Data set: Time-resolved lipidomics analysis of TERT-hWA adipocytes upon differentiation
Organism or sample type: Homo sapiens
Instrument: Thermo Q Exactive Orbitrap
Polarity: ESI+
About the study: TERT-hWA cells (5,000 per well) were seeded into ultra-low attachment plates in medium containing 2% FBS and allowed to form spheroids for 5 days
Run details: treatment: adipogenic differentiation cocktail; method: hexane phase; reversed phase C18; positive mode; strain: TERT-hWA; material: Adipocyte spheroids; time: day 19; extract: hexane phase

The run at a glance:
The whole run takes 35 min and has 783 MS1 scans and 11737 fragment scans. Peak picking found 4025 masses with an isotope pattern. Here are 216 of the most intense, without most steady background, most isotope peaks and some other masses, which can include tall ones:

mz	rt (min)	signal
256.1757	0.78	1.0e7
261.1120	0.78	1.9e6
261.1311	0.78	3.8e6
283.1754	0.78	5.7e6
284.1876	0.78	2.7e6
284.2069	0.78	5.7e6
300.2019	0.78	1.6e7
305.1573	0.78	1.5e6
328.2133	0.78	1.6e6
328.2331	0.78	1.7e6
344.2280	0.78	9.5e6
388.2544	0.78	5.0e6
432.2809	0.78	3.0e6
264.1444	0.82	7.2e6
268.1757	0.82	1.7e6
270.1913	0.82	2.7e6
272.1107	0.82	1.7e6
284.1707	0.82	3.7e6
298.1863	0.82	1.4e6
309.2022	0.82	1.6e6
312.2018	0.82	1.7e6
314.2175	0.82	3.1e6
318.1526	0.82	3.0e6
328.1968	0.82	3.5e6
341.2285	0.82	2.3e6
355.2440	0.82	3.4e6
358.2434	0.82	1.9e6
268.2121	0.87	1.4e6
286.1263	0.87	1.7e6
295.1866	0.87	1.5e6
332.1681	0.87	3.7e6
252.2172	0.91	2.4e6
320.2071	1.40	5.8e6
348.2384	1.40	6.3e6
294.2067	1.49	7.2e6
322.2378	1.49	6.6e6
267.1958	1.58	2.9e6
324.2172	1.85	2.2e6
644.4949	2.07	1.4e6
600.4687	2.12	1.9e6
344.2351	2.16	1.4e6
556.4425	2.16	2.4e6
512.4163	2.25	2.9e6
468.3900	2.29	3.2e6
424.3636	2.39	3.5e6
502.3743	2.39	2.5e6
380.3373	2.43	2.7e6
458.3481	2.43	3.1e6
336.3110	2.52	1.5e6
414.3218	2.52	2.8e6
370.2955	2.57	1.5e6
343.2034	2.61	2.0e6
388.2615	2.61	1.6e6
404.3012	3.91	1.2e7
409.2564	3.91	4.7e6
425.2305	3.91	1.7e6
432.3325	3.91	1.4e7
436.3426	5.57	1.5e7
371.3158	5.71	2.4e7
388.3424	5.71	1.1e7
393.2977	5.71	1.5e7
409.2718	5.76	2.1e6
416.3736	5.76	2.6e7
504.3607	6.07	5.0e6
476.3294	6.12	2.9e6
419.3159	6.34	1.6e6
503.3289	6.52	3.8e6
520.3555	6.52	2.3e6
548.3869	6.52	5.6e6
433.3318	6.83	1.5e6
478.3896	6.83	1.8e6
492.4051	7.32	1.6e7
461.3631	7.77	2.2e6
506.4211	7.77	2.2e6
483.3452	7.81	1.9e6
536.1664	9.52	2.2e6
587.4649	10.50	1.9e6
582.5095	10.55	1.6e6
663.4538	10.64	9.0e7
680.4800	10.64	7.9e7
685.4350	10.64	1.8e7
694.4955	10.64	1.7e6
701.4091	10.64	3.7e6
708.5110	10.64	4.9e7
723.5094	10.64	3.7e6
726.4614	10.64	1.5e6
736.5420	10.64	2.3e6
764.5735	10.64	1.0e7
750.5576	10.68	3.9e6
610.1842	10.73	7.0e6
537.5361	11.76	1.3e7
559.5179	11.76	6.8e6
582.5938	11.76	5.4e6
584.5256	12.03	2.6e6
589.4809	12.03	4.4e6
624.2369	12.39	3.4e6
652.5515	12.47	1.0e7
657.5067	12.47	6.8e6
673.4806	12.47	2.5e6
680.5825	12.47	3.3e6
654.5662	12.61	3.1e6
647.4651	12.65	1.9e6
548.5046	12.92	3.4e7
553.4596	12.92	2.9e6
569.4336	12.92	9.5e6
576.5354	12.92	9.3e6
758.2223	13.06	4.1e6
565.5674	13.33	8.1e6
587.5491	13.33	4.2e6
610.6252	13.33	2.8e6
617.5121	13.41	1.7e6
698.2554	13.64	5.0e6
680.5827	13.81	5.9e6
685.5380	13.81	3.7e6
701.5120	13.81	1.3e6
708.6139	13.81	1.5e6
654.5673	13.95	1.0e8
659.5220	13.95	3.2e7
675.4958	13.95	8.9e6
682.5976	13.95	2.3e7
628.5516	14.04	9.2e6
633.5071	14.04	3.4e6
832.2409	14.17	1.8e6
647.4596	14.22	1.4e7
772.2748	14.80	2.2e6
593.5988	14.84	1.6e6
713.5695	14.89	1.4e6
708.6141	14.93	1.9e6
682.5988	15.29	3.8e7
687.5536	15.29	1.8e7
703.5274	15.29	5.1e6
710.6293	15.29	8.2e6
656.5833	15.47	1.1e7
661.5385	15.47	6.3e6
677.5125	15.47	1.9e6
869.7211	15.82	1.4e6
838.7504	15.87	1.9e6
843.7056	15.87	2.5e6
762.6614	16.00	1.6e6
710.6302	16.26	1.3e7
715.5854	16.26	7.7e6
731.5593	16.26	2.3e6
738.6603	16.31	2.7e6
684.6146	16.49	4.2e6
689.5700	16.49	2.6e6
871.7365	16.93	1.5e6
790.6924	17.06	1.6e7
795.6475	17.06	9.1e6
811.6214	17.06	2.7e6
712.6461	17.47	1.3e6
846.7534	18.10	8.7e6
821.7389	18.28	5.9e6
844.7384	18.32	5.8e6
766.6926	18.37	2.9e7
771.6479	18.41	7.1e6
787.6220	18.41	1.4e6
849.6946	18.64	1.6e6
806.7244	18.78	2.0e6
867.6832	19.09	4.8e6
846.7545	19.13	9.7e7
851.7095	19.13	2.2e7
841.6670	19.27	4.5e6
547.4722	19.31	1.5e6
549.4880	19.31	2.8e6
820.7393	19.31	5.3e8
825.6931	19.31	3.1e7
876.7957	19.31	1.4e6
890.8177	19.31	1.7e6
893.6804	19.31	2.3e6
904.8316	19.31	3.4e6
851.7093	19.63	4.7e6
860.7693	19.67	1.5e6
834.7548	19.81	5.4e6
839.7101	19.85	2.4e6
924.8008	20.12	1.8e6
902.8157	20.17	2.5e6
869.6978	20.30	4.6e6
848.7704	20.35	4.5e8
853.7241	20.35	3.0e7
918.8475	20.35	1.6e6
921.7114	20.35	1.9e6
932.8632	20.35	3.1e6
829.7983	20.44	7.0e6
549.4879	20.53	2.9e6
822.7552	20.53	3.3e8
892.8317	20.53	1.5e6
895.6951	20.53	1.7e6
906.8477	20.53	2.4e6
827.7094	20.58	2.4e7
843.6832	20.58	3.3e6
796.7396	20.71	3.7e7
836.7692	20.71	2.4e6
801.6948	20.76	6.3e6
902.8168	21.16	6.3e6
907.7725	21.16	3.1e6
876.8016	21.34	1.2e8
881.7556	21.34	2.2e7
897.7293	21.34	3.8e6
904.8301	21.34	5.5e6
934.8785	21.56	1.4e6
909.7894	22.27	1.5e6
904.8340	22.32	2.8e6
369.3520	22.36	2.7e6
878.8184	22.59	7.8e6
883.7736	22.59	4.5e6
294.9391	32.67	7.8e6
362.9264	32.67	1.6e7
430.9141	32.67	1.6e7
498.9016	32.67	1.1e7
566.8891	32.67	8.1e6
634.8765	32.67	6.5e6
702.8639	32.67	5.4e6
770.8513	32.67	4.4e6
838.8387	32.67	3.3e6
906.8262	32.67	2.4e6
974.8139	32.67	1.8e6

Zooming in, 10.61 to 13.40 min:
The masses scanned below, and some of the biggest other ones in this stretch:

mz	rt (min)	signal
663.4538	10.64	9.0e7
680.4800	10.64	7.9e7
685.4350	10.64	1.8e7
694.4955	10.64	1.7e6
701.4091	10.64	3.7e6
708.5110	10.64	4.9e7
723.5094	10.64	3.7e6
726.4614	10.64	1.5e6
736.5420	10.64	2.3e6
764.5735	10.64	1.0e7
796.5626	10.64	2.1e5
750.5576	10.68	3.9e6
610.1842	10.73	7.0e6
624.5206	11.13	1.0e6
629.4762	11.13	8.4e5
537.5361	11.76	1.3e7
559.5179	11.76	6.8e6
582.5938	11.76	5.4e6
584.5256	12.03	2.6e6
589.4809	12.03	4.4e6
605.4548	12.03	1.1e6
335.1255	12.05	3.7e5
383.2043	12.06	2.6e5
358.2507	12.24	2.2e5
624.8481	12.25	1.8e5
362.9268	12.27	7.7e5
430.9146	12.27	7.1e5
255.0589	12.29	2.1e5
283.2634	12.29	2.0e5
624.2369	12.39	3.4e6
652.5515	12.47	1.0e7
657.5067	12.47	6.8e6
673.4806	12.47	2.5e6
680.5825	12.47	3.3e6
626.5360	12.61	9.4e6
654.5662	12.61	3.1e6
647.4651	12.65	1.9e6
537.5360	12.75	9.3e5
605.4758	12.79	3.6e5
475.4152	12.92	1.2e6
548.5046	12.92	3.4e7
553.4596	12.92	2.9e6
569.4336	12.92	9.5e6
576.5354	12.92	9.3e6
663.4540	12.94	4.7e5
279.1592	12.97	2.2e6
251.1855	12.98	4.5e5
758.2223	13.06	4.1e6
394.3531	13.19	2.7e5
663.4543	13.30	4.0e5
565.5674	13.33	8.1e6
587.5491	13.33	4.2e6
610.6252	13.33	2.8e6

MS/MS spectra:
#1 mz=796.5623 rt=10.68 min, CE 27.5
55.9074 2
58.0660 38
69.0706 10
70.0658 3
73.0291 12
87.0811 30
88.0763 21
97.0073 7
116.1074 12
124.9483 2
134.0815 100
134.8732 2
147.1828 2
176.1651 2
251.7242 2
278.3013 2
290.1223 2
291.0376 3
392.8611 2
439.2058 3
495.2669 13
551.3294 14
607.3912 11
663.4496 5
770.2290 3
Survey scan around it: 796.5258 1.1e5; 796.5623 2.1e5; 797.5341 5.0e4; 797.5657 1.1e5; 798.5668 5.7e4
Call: Fragments with one fitting formula: 134.0815 C5H12NO3+, 116.1074 C6H14NO+, 88.0763 C4H10NO+, 87.0811 C5H11O+, 73.0291 C3H5O2+, 69.0706 C5H9+. No formula scored well. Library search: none.

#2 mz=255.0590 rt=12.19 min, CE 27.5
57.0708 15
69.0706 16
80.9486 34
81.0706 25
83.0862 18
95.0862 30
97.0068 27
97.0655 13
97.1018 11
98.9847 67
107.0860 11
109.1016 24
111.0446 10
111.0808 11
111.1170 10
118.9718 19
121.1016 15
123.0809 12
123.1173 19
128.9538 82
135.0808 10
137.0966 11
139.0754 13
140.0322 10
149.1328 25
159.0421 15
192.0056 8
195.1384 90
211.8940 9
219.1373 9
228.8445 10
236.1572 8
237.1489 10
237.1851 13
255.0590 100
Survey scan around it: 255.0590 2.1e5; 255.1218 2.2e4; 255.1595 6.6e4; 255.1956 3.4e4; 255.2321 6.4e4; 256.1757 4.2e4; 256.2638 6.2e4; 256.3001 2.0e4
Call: No formula scored well. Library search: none. The spectrum may be mixed.

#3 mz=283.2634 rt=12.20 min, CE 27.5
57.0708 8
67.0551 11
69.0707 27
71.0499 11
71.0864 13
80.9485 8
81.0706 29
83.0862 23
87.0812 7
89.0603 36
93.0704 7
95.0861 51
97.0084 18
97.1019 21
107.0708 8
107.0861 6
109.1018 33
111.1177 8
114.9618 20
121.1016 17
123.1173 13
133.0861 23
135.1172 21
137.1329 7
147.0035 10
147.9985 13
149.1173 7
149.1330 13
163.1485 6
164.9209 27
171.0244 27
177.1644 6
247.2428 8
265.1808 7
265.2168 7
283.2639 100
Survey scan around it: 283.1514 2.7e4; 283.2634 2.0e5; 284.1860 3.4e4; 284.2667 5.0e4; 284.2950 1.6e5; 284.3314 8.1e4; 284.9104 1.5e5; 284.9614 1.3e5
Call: C18H35O2+; most likely C18H34O2 as [M+H]+. No structure assigned.
Peaks: 57.0708 C4H9+; 67.0551 C5H7+; 69.0707 C5H9+; 71.0499 C4H7O+; 71.0864 C5H11+; 81.0706 C6H9+; 83.0862 C6H11+; 87.0812 C5H11O+; 93.0704 C7H9+; 95.0861 C7H11+; 97.1019 C7H13+; 107.0861 C8H11+; 109.1018 C8H13+; 111.1177 C8H15+; 121.1016 C9H13+; 123.1173 C9H15+; 135.1172 C10H15+; 137.1329 C10H17+; 149.1330 C11H17+; 247.2428 C18H31+ loss of 2 H2O; 283.2639 C18H35O2+ precursor

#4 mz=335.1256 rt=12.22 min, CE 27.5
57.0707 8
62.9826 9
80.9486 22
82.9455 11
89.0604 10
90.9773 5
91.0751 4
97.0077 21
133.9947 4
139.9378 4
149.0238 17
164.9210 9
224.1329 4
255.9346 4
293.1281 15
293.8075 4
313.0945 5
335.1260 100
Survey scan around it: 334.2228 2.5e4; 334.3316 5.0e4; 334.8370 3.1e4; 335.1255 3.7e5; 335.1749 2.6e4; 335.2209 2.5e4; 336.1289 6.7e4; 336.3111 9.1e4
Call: Composition C19H20NaO4+; not identified further. Another ion of the same compound would help confirm this.

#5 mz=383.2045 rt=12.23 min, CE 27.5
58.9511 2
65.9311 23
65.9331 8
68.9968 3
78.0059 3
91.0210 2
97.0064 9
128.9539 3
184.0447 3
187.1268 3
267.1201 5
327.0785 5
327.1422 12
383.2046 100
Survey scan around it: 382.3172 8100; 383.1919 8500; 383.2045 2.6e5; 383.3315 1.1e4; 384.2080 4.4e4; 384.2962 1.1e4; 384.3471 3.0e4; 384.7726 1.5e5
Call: Composition C18H32NaO7+; not identified further. This scan alone may not settle the call.

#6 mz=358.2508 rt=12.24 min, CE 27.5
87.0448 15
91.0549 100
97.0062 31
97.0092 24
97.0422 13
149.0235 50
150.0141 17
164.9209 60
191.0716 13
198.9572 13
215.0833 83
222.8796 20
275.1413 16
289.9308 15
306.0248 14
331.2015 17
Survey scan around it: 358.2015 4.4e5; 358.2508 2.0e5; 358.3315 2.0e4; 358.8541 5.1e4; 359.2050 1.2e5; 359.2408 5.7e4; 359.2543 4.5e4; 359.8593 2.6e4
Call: Fragments with one fitting formula: 149.0235 C8H5O3+, 91.0549 C7H7+, 87.0448 C4H7O2+. No formula scored well. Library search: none. The spectrum may be mixed.

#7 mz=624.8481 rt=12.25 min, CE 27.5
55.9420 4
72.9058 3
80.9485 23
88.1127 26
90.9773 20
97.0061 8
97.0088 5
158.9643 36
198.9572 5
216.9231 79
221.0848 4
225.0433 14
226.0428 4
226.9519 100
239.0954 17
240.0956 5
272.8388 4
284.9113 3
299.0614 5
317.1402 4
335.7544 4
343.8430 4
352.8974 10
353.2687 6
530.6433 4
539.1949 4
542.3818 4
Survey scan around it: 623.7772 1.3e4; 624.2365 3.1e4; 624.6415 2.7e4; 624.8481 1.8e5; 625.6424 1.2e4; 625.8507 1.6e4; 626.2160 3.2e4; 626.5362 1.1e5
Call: Likely inorganic or metal-containing ion.

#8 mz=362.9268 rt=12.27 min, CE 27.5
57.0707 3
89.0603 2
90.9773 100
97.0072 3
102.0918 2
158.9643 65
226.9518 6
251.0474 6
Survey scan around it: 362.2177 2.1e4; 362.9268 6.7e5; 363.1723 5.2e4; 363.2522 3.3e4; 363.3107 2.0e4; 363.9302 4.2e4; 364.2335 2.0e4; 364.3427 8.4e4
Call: Likely salt cluster ion.

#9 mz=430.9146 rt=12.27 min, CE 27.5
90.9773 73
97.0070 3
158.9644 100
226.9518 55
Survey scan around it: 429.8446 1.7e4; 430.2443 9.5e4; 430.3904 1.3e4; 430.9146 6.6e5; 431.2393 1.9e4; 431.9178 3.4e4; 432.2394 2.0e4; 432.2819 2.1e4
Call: Likely salt cluster ion.

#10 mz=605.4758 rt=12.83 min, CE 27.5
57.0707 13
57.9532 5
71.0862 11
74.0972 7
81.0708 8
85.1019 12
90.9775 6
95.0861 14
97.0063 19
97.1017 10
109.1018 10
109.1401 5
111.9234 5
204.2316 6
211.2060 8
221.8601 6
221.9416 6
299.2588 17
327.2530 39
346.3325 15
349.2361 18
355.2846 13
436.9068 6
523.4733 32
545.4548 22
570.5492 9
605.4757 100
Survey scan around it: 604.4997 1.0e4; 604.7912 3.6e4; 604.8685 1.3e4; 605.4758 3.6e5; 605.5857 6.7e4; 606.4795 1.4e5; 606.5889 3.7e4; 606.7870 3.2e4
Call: Best ion formula, uncertain: C35H66NaO6+.
Peaks: 57.0707 C4H9+; 71.0862 C5H11+; 81.0708 C6H9+; 85.1019 C6H13+; 95.0861 C7H11+; 97.1017 C7H13+; 109.1018 C8H13+; 211.2060 C14H27O+; 299.2588 C18H35O3+; 327.2530 C17H36NaO4+; 349.2361 C19H34NaO4+; 545.4548 C33H62NaO4+ loss of C2H4O2; 605.4757 C35H66NaO6+ precursor

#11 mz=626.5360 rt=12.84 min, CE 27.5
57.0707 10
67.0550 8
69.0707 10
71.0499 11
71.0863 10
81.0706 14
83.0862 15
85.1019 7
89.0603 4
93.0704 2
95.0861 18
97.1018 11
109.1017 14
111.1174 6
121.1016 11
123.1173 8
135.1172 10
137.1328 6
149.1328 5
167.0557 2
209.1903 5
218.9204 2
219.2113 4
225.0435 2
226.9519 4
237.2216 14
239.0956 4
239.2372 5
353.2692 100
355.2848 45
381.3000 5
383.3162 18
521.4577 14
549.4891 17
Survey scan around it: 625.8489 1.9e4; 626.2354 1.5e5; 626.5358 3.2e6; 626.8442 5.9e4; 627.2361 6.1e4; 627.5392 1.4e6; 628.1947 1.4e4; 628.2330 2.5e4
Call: C37H72NO6+; most likely C37H68O6 as [M+NH4]+. No structure assigned. Likely class: Glycerolipids.
Peaks: 57.0707 C4H9+; 67.0550 C5H7+; 69.0707 C5H9+; 71.0499 C4H7O+; 71.0863 C5H11+; 81.0706 C6H9+; 83.0862 C6H11+; 85.1019 C6H13+; 95.0861 C7H11+; 97.1018 C7H13+; 109.1017 C8H13+; 111.1174 C8H15+; 121.1016 C9H13+; 123.1173 C9H15+; 135.1172 C10H15+; 137.1328 C10H17+; 149.1328 C11H17+; 209.1903 C14H25O+; 219.2113 C16H27+; 237.2216 C16H29O+; 239.2372 C16H31O+; 353.2692 C21H37O4+; 355.2848 C21H39O4+; 383.3162 C23H43O4+; 521.4577 C33H61O4+; 549.4891 C35H65O4+ loss of C2H7NO2

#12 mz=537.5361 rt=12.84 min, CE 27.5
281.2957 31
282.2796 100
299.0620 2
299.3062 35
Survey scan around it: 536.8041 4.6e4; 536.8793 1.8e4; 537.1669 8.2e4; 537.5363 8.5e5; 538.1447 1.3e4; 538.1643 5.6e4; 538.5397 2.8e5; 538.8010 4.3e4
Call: Likely N-[2-(hexadecanoylamino)ethyl]hexadecanamide, CCCCCCCCCCCCCCCC(=O)NCCNC(=O)CCCCCCCCCCCCCCC or a close isomer (C34H68N2O2, [M+H]+).
Peaks: 281.2957 C18H37N2+; 282.2796 C18H36NO+; 299.3062 C18H39N2O+

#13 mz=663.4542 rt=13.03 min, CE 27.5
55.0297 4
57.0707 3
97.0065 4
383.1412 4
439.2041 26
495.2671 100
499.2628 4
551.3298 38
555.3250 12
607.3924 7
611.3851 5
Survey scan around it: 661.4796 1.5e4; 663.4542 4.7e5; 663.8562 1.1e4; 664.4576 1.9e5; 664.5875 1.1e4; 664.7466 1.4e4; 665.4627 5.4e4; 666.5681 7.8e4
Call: Level 2: Tris(2,4-di-tert-butylphenyl)phosphate | C42H63O4P | [M+H]+ | c1(C(C)(C)C)cc(C(C)(C)C)ccc1OP(=O)(Oc1ccc(C(C)(C)C)cc1C(C)(C)C)Oc1ccc(C(C)(C)C)cc1C(C)(C)C.
Peaks: 383.1412 C22H24O4P+; 439.2041 C26H32O4P+; 495.2671 C30H40O4P+; 551.3298 C34H48O4P+; 607.3924 C38H56O4P+ loss of C4H8

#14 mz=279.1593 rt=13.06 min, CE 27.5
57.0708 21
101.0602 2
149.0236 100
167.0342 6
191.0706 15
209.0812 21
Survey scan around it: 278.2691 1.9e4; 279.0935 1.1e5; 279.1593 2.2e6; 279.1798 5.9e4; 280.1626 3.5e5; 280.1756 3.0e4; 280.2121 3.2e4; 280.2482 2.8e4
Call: C16H23O4+; most likely C16H22O4 as [M+H]+. No structure assigned.
Peaks: 57.0708 C4H9+; 149.0236 C8H5O3+; 167.0342 C8H7O4+; 191.0706 C11H11O3+ loss of C5H12O; 209.0812 C11H13O4+ loss of C5H10
Possible structures for C16H22O4 [M+H]+ (probability): 2-O-pentan-2-yl 1-O-propyl benzene-1,2-dicarboxylate, CCCOC(=O)c1ccccc1C(=O)OC(C)CCC, p=0.06; Dibutyl phthalate, CCCCOC(=O)c1ccccc1C(=O)OCCCC, p=0.04; Diisobutyl phthalate, CC(C)COC(=O)c1ccccc1C(=O)OCC(C)C, p=0.03; something else, p=0.87

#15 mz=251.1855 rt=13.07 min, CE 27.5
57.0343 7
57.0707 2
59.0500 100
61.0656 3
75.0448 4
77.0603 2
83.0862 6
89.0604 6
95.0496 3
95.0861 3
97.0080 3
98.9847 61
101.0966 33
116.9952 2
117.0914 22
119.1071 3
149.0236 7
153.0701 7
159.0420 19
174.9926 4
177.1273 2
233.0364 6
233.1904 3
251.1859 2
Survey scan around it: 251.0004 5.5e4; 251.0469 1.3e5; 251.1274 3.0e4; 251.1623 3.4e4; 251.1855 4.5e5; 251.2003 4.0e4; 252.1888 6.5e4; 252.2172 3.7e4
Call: C12H27O5+; most likely C12H26O5 as [M+H]+. No structure assigned. Likely class: Organooxygen compounds.
Peaks: 57.0343 C3H5O+; 59.0500 C3H7O+; 75.0448 C3H7O2+; 83.0862 C6H11+; 89.0604 C4H9O2+; 101.0966 C6H13O+; 117.0914 C6H13O2+; 251.1859 C12H27O5+ precursor
Possible structures for C12H26O5 [M+H]+ (probability): Tetrapropylene glycol, CC(O)COC(C)COC(C)COC(C)CO, p=0.31; 1-[2-[2-(2-hydroxypropoxy)propoxy]propoxy]propan-2-ol, CC(O)COCC(C)OCC(C)OCC(C)O, p=0.06; 3-[3-[3-(3-hydroxypropoxy)propoxy]propoxy]propan-1-ol, OCCCOCCCOCCCOCCCO, p=0.05; CC(O)COC(C)COCC(C)OCC(C)O, p=0.03; something else, p=0.55

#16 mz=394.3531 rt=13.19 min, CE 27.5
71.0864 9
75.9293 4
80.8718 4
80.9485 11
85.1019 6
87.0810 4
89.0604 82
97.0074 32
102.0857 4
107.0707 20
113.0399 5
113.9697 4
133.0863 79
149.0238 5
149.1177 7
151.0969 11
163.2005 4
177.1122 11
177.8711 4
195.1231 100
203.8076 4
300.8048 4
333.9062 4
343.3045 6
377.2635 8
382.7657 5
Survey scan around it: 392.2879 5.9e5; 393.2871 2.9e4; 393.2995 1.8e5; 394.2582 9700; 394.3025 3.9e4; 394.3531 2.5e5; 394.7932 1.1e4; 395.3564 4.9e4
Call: C21H48NO5+; most likely C21H44O5 as [M+NH4]+. No structure assigned. Likely class: Organooxygen compounds.
Peaks: 71.0864 C5H11+; 85.1019 C6H13+; 87.0810 C5H11O+; 107.0707 C4H11O3+; 149.1177 C7H17O3+; 151.0969 C6H15O4+; 195.1231 C8H19O5+
Possible structures for C21H44O5 [M+NH4]+ (probability): 2-[2-[2-(2-tridecoxyethoxy)ethoxy]ethoxy]ethanol, CCCCCCCCCCCCCOCCOCCOCCOCCO, p=0.13; 2-[2-[2-(2-tridecan-7-yloxyethoxy)ethoxy]ethoxy]ethanol, CCCCCCC(CCCCCC)OCCOCCOCCOCCO, p=0.06; CCCCCCCCCCCC(C)OCCOCCOCCOCCO (in silico), p=0.04; something else, p=0.77

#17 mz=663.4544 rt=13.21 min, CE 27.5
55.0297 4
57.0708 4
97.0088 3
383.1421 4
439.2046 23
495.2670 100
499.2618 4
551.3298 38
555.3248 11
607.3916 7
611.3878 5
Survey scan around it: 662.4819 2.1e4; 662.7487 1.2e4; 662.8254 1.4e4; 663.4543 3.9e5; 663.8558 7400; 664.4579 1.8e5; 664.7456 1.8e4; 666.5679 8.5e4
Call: Level 2: Tris(2,4-di-tert-butylphenyl)phosphate | C42H63O4P | [M+H]+ | CC(C)(C)c1ccc(OP(=O)(Oc2ccc(C(C)(C)C)cc2C(C)(C)C)Oc2ccc(C(C)(C)C)cc2C(C)(C)C)c(C(C)(C)C)c1.
Peaks: 383.1421 C22H24O4P+; 439.2046 C26H32O4P+; 495.2670 C30H40O4P+; 551.3298 C34H48O4P+; 607.3916 C38H56O4P+ loss of C4H8

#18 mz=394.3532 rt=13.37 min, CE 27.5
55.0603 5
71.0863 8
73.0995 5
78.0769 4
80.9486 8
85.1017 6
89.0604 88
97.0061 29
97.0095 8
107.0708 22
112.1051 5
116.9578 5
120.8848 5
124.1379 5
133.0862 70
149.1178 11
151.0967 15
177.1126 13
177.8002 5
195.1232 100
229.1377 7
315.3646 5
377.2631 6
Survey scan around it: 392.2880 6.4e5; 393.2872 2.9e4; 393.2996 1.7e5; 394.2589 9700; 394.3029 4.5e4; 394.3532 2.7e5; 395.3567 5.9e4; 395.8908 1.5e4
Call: C21H48NO5+; most likely C21H44O5 as [M+NH4]+. No structure assigned.
Peaks: 71.0863 C5H11+; 85.1017 C6H13+; 107.0708 C4H11O3+; 149.1178 C7H17O3+; 151.0967 C6H15O4+; 195.1232 C8H19O5+
Possible structures for C21H44O5 [M+NH4]+ (probability): 2-[2-[2-(2-tridecoxyethoxy)ethoxy]ethoxy]ethanol, CCCCCCCCCCCCCOCCOCCOCCOCCO, p=0.13; 2-[2-[2-(2-tridecan-7-yloxyethoxy)ethoxy]ethoxy]ethanol, CCCCCCC(CCCCCC)OCCOCCOCCOCCO, p=0.06; CCCCCCCCCCCC(C)OCCOCCOCCOCCO (in silico), p=0.04; something else, p=0.77

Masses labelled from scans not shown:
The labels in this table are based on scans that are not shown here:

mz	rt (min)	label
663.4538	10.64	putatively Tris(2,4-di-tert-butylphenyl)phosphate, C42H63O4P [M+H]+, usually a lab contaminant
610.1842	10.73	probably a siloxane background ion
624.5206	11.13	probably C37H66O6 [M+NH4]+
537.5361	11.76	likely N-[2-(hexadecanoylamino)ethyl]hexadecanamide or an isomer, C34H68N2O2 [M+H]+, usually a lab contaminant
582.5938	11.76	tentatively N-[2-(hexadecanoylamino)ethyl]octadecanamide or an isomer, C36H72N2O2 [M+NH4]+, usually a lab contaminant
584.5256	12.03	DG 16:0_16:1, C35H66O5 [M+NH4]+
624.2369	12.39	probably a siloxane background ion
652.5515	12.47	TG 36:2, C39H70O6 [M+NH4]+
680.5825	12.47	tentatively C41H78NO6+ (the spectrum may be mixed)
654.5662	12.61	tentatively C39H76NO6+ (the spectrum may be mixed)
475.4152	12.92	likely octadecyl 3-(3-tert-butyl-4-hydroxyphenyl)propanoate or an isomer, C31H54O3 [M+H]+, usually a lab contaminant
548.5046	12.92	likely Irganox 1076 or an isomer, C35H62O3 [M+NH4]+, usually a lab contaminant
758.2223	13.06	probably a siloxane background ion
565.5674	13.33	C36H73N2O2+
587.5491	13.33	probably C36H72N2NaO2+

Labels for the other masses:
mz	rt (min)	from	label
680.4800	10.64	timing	probably [M+NH4]+ of the molecule that gives 663.4538 (putatively Tris(2,4-di-tert-butylphenyl)phosphate), usually a lab contaminant
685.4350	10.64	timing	probably [M+Na]+ of the molecule that gives 663.4538 (putatively Tris(2,4-di-tert-butylphenyl)phosphate), usually a lab contaminant
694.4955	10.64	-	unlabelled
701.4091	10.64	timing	probably [M+K]+ of the molecule that gives 663.4538 (putatively Tris(2,4-di-tert-butylphenyl)phosphate), usually a lab contaminant
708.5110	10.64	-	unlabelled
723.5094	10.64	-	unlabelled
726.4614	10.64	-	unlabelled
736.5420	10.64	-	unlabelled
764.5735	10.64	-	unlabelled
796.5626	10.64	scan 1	unlabelled
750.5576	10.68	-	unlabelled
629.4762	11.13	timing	probably [M+Na]+ of the molecule that gives 624.5206 (C37H66O6)
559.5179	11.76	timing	probably [M+Na]+ of the molecule that gives 537.5361 (likely N-[2-(hexadecanoylamino)ethyl]hexadecanamide or an isomer), usually a lab contaminant
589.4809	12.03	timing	probably [M+Na]+ of the molecule that gives 584.5256 (DG 16:0_16:1)
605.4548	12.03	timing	probably [M+K]+ of the molecule that gives 584.5256 (DG 16:0_16:1)
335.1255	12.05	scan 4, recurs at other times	probably C19H20NaO4+ (perhaps background, or a peak's tail)
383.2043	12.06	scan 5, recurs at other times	probably C18H32NaO7+ (perhaps background, or a peak's tail)
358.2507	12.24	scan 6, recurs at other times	unlabelled (perhaps background, or a peak's tail)
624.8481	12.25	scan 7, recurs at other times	probably an inorganic or metal-containing ion (perhaps background, or a peak's tail)
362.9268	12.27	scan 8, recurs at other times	probably a salt cluster ion (perhaps background, or a peak's tail)
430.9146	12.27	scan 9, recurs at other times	probably a salt cluster ion (perhaps background, or a peak's tail)
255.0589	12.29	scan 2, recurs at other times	unlabelled (perhaps background, or a peak's tail)
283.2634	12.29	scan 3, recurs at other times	probably C18H34O2 [M+H]+ (perhaps background, or a peak's tail)
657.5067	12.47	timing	probably [M+Na]+ of the molecule that gives 652.5515 (TG 36:2)
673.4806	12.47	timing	probably [M+K]+ of the molecule that gives 652.5515 (TG 36:2)
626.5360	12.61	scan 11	probably C37H68O6 [M+NH4]+
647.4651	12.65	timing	probably [M+K]+ of the molecule that gives 626.5360 (C37H68O6)
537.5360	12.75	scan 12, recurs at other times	likely N-[2-(hexadecanoylamino)ethyl]hexadecanamide or an isomer, C34H68N2O2 [M+H]+, usually a lab contaminant (perhaps background, or a peak's tail)
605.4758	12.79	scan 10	tentatively C35H66NaO6+
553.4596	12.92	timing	probably [M+Na]+ of the molecule that gives 548.5046 (likely Irganox 1076 or an isomer), usually a lab contaminant
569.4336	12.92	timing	probably [M+K]+ of the molecule that gives 548.5046 (likely Irganox 1076 or an isomer), usually a lab contaminant
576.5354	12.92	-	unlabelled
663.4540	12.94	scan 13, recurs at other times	putatively Tris(2,4-di-tert-butylphenyl)phosphate, C42H63O4P [M+H]+, usually a lab contaminant (perhaps background, or a peak's tail)
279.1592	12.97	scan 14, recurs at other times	probably C16H22O4 [M+H]+ (perhaps background, or a peak's tail)
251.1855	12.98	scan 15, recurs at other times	probably C12H26O5 [M+H]+ (perhaps background, or a peak's tail)
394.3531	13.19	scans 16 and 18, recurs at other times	probably C21H44O5 [M+NH4]+ (perhaps background, or a peak's tail)
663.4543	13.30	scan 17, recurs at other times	putatively Tris(2,4-di-tert-butylphenyl)phosphate, C42H63O4P [M+H]+, usually a lab contaminant (perhaps background, or a peak's tail)
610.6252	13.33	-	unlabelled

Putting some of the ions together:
- At 10.64 min, 4 masses probably come from one molecule, putatively Tris(2,4-di-tert-butylphenyl)phosphate (C42H63O4P), usually a lab contaminant: 663.4538 [M+H]+, 685.4350 [M+Na]+, 680.4800 [M+NH4]+ and 701.4091 [M+K]+.
- At 11.13 min, 2 masses probably come from one molecule, C37H66O6: 624.5206 [M+NH4]+ and 629.4762 [M+Na]+.
- At 11.76 min, 2 masses probably come from one molecule, likely N-[2-(hexadecanoylamino)ethyl]hexadecanamide or an isomer (C34H68N2O2), usually a lab contaminant: 537.5361 [M+H]+ and 559.5179 [M+Na]+.
- At 12.03 min, 3 masses probably come from one molecule, DG 16:0_16:1 (C35H66O5): 584.5256 [M+NH4]+, 589.4809 [M+Na]+ and 605.4548 [M+K]+.
- At 12.47 min, 3 masses probably come from one molecule, TG 36:2 (C39H70O6): 652.5515 [M+NH4]+, 657.5067 [M+Na]+ and 673.4806 [M+K]+.
- At 12.61 min, 2 masses probably come from one molecule, C37H68O6: 626.5360 [M+NH4]+ and 647.4651 [M+K]+.
- At 12.92 min, 3 masses probably come from one molecule, likely Irganox 1076 or an isomer (C35H62O3), usually a lab contaminant: 548.5046 [M+NH4]+, 553.4596 [M+Na]+ and 569.4336 [M+K]+.